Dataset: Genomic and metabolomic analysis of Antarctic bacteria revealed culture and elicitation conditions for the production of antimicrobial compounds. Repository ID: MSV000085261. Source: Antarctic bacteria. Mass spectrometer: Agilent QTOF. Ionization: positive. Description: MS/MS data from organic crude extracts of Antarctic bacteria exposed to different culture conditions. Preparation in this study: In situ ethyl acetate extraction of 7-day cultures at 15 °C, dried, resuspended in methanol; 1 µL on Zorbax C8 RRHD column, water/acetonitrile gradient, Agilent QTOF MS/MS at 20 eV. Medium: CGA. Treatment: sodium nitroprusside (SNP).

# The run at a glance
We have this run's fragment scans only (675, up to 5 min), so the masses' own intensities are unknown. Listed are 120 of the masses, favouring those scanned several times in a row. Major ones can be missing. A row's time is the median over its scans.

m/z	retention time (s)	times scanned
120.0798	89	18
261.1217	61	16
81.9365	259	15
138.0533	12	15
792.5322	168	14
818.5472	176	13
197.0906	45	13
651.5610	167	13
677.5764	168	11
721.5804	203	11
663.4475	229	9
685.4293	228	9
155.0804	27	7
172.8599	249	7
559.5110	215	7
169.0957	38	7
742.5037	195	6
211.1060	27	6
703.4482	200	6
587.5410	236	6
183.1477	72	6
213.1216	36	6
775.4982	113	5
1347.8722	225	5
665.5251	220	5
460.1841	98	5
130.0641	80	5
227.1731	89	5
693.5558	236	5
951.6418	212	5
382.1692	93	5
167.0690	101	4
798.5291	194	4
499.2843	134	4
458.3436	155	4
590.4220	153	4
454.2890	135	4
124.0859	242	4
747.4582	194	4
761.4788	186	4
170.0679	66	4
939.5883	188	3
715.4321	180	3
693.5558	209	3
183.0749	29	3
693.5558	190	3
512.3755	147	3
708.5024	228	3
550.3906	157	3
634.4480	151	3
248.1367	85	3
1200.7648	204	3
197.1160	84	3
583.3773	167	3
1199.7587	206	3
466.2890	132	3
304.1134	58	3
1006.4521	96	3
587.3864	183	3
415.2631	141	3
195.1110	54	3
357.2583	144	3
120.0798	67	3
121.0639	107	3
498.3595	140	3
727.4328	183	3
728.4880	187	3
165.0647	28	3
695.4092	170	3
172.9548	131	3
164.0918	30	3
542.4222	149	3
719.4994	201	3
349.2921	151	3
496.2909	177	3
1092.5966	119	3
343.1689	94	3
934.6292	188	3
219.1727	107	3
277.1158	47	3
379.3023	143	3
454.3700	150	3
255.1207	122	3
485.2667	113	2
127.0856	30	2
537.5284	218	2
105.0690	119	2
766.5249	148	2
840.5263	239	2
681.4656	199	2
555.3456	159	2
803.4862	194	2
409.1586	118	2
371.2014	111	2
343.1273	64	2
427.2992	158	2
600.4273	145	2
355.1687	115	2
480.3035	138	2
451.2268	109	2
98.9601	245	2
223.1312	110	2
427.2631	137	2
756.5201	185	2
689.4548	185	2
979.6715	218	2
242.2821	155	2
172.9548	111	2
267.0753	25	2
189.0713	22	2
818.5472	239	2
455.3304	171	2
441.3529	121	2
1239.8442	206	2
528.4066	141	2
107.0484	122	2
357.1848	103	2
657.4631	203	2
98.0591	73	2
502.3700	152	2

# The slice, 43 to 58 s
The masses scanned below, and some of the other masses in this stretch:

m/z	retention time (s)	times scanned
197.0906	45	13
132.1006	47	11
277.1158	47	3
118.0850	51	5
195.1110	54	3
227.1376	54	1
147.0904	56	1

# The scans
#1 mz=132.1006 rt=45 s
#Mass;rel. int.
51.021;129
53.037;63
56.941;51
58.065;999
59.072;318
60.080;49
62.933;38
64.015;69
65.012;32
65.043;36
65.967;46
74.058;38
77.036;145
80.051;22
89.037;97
Ion formula C6H14NO2+; adduct and structure open. A better scan would help confirm this.
Fragment ions:
m/z 51.021 C4H3+
m/z 53.037 C4H5+
m/z 58.065 C3H8N+ (C3H6O2 lost)
m/z 60.080 C3H10N+ (C3H4O2 lost)

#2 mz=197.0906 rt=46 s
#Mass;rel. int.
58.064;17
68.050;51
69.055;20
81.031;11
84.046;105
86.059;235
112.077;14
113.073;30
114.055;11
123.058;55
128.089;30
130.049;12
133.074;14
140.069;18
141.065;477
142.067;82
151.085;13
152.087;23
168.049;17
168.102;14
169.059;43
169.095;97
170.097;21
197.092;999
Ion formula C9H13N2O3+; adduct and structure open.
Possible structures (probability):
CC=C1NC(=O)C2CC(O)CN2C1=O as [M+H]+ (in silico) 11%
O=C1NC(CCO)C(=O)N2CC(O)CC12 as [M+H-H2O]+ 5%
something else 84%
Fragment ions:
m/z 68.050 C4H6N+
m/z 86.059 C4H8NO+
m/z 141.065 C6H9N2O2+ (C3H4O lost)
m/z 169.059 C7H9N2O3+ (C2H4 lost)
m/z 169.095 C8H13N2O2+ (CO lost)
m/z 197.092 C9H13N2O3+ (precursor)

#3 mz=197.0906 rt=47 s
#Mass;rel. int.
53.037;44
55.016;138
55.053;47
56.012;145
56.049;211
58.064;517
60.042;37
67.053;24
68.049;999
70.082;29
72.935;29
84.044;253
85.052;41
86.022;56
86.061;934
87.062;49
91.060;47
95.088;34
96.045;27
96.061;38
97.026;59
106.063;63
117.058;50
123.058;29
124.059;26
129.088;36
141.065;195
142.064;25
C9H13N2O3+; most likely C9H12N2O3 as [M+H]+. No structure assigned.
Possible structures for C9H12N2O3 [M+H]+ (probability):
C=CCN1C(=O)N2CCCC2(O)C1=O 4%
C=CCN1C(=O)C2CC(O)CN2C1=O (in silico) 3%
C=CC1NC(=O)C2CC(O)CN2C1=O (in silico) 3%
O=C1C2CC(O)CN2C(=O)N1C1CC1 (in silico) 3%
something else 87%
Fragment ions:
m/z 53.037 C4H5+
m/z 55.016 C3H3O+
m/z 55.053 C4H7+
m/z 56.012 C2H2NO+
m/z 56.049 C3H6N+
m/z 58.064 C3H8N+
m/z 68.049 C4H6N+
m/z 84.044 C4H6NO+
m/z 86.061 C4H8NO+
m/z 97.026 C5H5O2+
m/z 106.063 C7H8N+ (C2H5NO3 lost)
m/z 141.065 C6H9N2O2+ (C3H4O lost)

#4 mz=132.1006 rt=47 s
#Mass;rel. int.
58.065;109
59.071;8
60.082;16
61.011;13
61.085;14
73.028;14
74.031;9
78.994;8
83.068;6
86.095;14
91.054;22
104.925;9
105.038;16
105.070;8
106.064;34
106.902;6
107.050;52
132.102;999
C6H14NO2+; most likely C6H13NO2 as [M+H]+. No structure assigned.
Fragment ions:
m/z 58.065 C3H8N+ (C3H6O2 lost)
m/z 60.082 C3H10N+ (C3H4O2 lost)
m/z 73.028 C3H5O2+ (C3H9N lost)
m/z 86.095 C5H12N+ (CH2O2 lost)
m/z 132.102 C6H14NO2+ (precursor)

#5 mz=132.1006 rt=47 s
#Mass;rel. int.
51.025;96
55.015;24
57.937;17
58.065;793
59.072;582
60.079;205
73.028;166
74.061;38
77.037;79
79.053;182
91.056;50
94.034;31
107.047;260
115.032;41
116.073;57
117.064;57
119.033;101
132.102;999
C6H14NO2+; most likely C6H13NO2 as [M+H]+. No structure assigned.
Possible structures for C6H13NO2 [M+H]+ (probability):
Beta-alanine betaine, C[N+](C)(C)CCC(=O)[O-] 55%
something else 45%
Fragment ions:
m/z 58.065 C3H8N+ (C3H6O2 lost)
m/z 60.079 C3H10N+ (C3H4O2 lost)
m/z 73.028 C3H5O2+ (C3H9N lost)
m/z 74.061 C3H8NO+ (C3H6O lost)
m/z 79.053 C6H7+ (2 H2O + NH3 lost)
m/z 132.102 C6H14NO2+ (precursor)

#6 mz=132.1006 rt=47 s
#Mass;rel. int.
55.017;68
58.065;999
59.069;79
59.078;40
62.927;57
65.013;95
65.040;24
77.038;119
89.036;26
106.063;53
Ion formula C6H14NO2+; adduct and structure open. A better scan would help confirm this.
Fragment ions:
m/z 55.017 C3H3O+
m/z 58.065 C3H8N+ (C3H6O2 lost)

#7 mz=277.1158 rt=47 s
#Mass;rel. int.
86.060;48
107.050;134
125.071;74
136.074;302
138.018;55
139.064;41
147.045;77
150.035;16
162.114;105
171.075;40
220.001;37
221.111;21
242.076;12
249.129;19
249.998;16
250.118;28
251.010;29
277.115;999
C14H17N2O4+; most likely C14H16N2O4 as [M+H]+. No structure assigned. Likely class: Carboxylic acids and derivatives. A better scan would help confirm this.
Possible structures for C14H16N2O4 [M+H]+ (probability):
cyclo(3-Hydroxy-Pro-Tyr), O=C1NC(Cc2ccc(O)cc2)C(=O)N2CC(O)CC12 28%
something else 72%
Fragment ions:
m/z 86.060 C4H8NO+
m/z 107.050 C7H7O+
m/z 125.071 C6H9N2O+
m/z 136.074 C8H10NO+
m/z 138.018 C6H4NO3+
m/z 171.075 C7H11N2O3+
m/z 277.115 C14H17N2O4+ (precursor)

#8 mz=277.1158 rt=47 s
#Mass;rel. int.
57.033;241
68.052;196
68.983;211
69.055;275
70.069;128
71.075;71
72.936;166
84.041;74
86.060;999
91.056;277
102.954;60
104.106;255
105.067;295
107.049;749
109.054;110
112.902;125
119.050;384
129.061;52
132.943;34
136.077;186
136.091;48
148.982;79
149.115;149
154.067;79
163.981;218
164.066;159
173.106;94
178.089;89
Ion formula probably C14H17N2O4+.
Possible structures for C14H16N2O4 [M+H]+ (probability):
cyclo(3-Hydroxy-Pro-Tyr), O=C1NC(Cc2ccc(O)cc2)C(=O)N2CC(O)CC12 38%
something else 62%
Fragment ions:
m/z 57.033 C3H5O+
m/z 86.060 C4H8NO+
m/z 105.067 C3H9N2O2+
m/z 107.049 C7H7O+
m/z 119.050 C8H7O+
m/z 136.077 C8H10NO+
m/z 173.106 C11H13N2+

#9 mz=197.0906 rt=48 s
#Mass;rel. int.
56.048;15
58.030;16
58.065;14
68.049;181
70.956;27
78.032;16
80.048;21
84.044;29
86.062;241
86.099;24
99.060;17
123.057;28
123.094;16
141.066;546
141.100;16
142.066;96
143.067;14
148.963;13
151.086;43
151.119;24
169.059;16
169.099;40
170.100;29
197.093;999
C9H13N2O3+; most likely C9H12N2O3 as [M+H]+. No structure assigned. A better scan would help confirm this.
Fragment ions:
m/z 68.049 C4H6N+
m/z 84.044 C4H6NO+
m/z 141.066 C6H9N2O2+ (C3H4O lost)
m/z 151.086 C8H11N2O+ (CH2O2 lost)
m/z 197.093 C9H13N2O3+ (precursor)

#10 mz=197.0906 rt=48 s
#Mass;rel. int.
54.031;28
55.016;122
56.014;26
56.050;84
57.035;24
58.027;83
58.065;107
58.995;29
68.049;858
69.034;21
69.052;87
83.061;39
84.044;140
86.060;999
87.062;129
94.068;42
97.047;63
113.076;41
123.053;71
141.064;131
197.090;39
C9H13N2O3+; most likely C9H12N2O3 as [M+H]+. No structure assigned.
Possible structures for C9H12N2O3 [M+H]+ (probability):
C=CCN1C(=O)N2CCCC2(O)C1=O 4%
C=CCN1C(=O)C2CC(O)CN2C1=O (in silico) 3%
C=CC1NC(=O)C2CC(O)CN2C1=O (in silico) 3%
O=C1C2CC(O)CN2C(=O)N1C1CC1 (in silico) 3%
something else 87%
Fragment ions:
m/z 55.016 C3H3O+
m/z 56.050 C3H6N+
m/z 58.065 C3H8N+
m/z 68.049 C4H6N+
m/z 84.044 C4H6NO+
m/z 86.060 C4H8NO+
m/z 141.064 C6H9N2O2+ (C3H4O lost)
m/z 197.090 C9H13N2O3+ (precursor)

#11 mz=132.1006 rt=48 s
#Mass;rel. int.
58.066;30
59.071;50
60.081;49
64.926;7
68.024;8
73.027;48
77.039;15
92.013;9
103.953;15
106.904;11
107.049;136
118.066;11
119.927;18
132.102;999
Ion formula C6H14NO2+; adduct and structure open. A better scan would help confirm this.

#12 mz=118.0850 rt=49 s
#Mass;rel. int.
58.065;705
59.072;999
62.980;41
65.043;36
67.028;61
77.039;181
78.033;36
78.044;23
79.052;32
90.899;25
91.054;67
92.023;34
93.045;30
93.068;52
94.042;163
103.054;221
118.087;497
Ion formula probably C5H12NO2+.
Fragment ions:
m/z 58.065 C3H8N+ (C2H4O2 lost)
m/z 118.087 C5H12NO2+ (precursor)

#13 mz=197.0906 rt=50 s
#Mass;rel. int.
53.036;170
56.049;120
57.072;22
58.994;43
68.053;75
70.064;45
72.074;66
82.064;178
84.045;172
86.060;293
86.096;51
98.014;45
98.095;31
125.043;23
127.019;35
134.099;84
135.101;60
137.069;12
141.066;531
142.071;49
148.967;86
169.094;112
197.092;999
Ion formula C9H13N2O3+; adduct and structure open. A better scan would help confirm this.
Possible structures (probability):
CC=C1NC(=O)C2CC(O)CN2C1=O as [M+H]+ (in silico) 10%
O=C1NC(CCO)C(=O)N2CC(O)CC12 as [M+H-H2O]+ 5%
something else 85%
Fragment ions:
m/z 56.049 C3H6N+
m/z 70.064 C4H8N+
m/z 82.064 C5H8N+
m/z 84.045 C4H6NO+
m/z 86.060 C4H8NO+
m/z 98.095 C6H12N+ (C3HNO3 lost)
m/z 141.066 C6H9N2O2+ (C3H4O lost)
m/z 197.092 C9H13N2O3+ (precursor)

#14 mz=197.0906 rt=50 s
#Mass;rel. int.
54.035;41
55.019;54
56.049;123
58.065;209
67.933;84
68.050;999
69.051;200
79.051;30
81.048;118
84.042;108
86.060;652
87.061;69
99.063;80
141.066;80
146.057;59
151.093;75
C9H13N2O3+; most likely C9H12N2O3 as [M+H]+. No structure assigned.
Possible structures for C9H12N2O3 [M+H]+ (probability):
C=CCN1C(=O)N2CCCC2(O)C1=O 4%
C=CCN1C(=O)C2CC(O)CN2C1=O (in silico) 3%
C=CC1NC(=O)C2CC(O)CN2C1=O (in silico) 3%
O=C1C2CC(O)CN2C(=O)N1C1CC1 (in silico) 3%
something else 87%
Fragment ions:
m/z 54.035 C3H4N+
m/z 55.019 C3H3O+
m/z 56.049 C3H6N+
m/z 58.065 C3H8N+
m/z 68.050 C4H6N+
m/z 86.060 C4H8NO+
m/z 141.066 C6H9N2O2+ (C3H4O lost)

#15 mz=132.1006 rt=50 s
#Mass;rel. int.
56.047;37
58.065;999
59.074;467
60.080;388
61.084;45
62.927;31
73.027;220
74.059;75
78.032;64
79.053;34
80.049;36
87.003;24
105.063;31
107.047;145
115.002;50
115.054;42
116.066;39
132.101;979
C6H14NO2+; most likely C6H13NO2 as [M+H]+. No structure assigned.
Possible structures for C6H13NO2 [M+H]+ (probability):
Beta-alanine betaine, C[N+](C)(C)CCC(=O)[O-] 55%
something else 45%
Fragment ions:
m/z 58.065 C3H8N+ (C3H6O2 lost)
m/z 60.080 C3H10N+ (C3H4O2 lost)
m/z 73.027 C3H5O2+ (C3H9N lost)
m/z 74.059 C3H8NO+ (C3H6O lost)
m/z 132.101 C6H14NO2+ (precursor)

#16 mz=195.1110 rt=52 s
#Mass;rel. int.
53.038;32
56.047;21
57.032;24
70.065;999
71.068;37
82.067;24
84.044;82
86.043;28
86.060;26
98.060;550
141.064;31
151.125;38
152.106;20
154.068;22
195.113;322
Ion formula C10H15N2O2+; adduct and structure open.
Fragment ions:
m/z 70.065 C4H8N+
m/z 84.044 C4H6NO+
m/z 98.060 C5H8NO+ (C5H7NO lost)
m/z 195.113 C10H15N2O2+ (precursor)

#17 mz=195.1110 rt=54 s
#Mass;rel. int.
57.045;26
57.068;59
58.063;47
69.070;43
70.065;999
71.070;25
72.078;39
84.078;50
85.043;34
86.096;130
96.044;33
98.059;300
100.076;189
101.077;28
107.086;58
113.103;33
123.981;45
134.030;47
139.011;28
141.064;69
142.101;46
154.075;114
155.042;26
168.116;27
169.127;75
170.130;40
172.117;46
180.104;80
Ion formula probably C10H15N2O2+.
Possible structures for C10H14N2O2 [M+H]+ (probability):
O=C1C2CCCN2C(=O)C2CCCN12 38%
something else 62%
Fragment ions:
m/z 69.070 C5H9+
m/z 70.065 C4H8N+
m/z 86.096 C5H12N+
m/z 98.059 C5H8NO+ (C5H7NO lost)
m/z 100.076 C5H10NO+ (C5H5NO lost)
m/z 107.086 C8H11+ (C2H4N2O2 lost)
m/z 141.064 C6H9N2O2+ (C4H6 lost)

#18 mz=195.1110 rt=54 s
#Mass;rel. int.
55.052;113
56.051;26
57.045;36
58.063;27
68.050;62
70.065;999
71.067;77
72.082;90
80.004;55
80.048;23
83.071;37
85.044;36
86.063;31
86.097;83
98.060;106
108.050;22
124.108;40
Tentatively O=C1C2CCCN2C(=O)C2CCCN12 or a related isomer (C10H14N2O2, [M+H]+). A better scan would help confirm this.
Fragment ions:
m/z 68.050 C4H6N+
m/z 70.065 C4H8N+
m/z 72.082 C4H10N+
m/z 86.097 C5H12N+
m/z 98.060 C5H8NO+ (C5H7NO lost)

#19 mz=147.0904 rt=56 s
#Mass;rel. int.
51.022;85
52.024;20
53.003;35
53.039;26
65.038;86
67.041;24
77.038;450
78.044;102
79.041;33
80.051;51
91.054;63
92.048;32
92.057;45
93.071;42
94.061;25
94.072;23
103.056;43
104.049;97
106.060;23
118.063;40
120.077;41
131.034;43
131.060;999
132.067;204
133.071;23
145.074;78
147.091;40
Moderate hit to Dimethylbenzimidazole, Cc1cc2nc[nH]c2cc1C; C9H10N2 as [M+H]+. The formula is firmer than the structure. Class: Organoheterocyclic compounds / Benzimidazoles.
Fragment ions:
m/z 77.038 C6H5+ (C3H6N2 lost)
m/z 80.051 C5H6N+ (C4H5N lost)
m/z 91.054 C7H7+ (C2H4N2 lost)
m/z 92.048 C6H6N+ (C3H5N lost)
m/z 93.071 C7H9+ (C2H2N2 lost)
m/z 104.049 C7H6N+ (C2H5N lost)
m/z 118.063 C8H8N+ (CH3N lost)
m/z 131.060 C8H7N2+ (CH4 lost)
m/z 147.091 C9H11N2+ (precursor)

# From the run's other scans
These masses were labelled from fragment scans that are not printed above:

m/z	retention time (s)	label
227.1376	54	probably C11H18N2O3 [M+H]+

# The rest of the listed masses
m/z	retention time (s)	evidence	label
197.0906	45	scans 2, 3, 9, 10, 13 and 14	probably C9H12N2O3 [M+H]+
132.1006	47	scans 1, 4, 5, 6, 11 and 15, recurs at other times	probably C6H13NO2 [M+H]+ (perhaps background, or a peak's tail)
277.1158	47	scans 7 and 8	probably C14H16N2O4 [M+H]+
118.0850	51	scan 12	tentatively C5H12NO2+
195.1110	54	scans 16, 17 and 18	tentatively O=C1C2CCCN2C(=O)C2CCCN12 or an isomer, C10H14N2O2 [M+H]+
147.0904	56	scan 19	tentatively Dimethylbenzimidazole or an isomer, C9H10N2 [M+H]+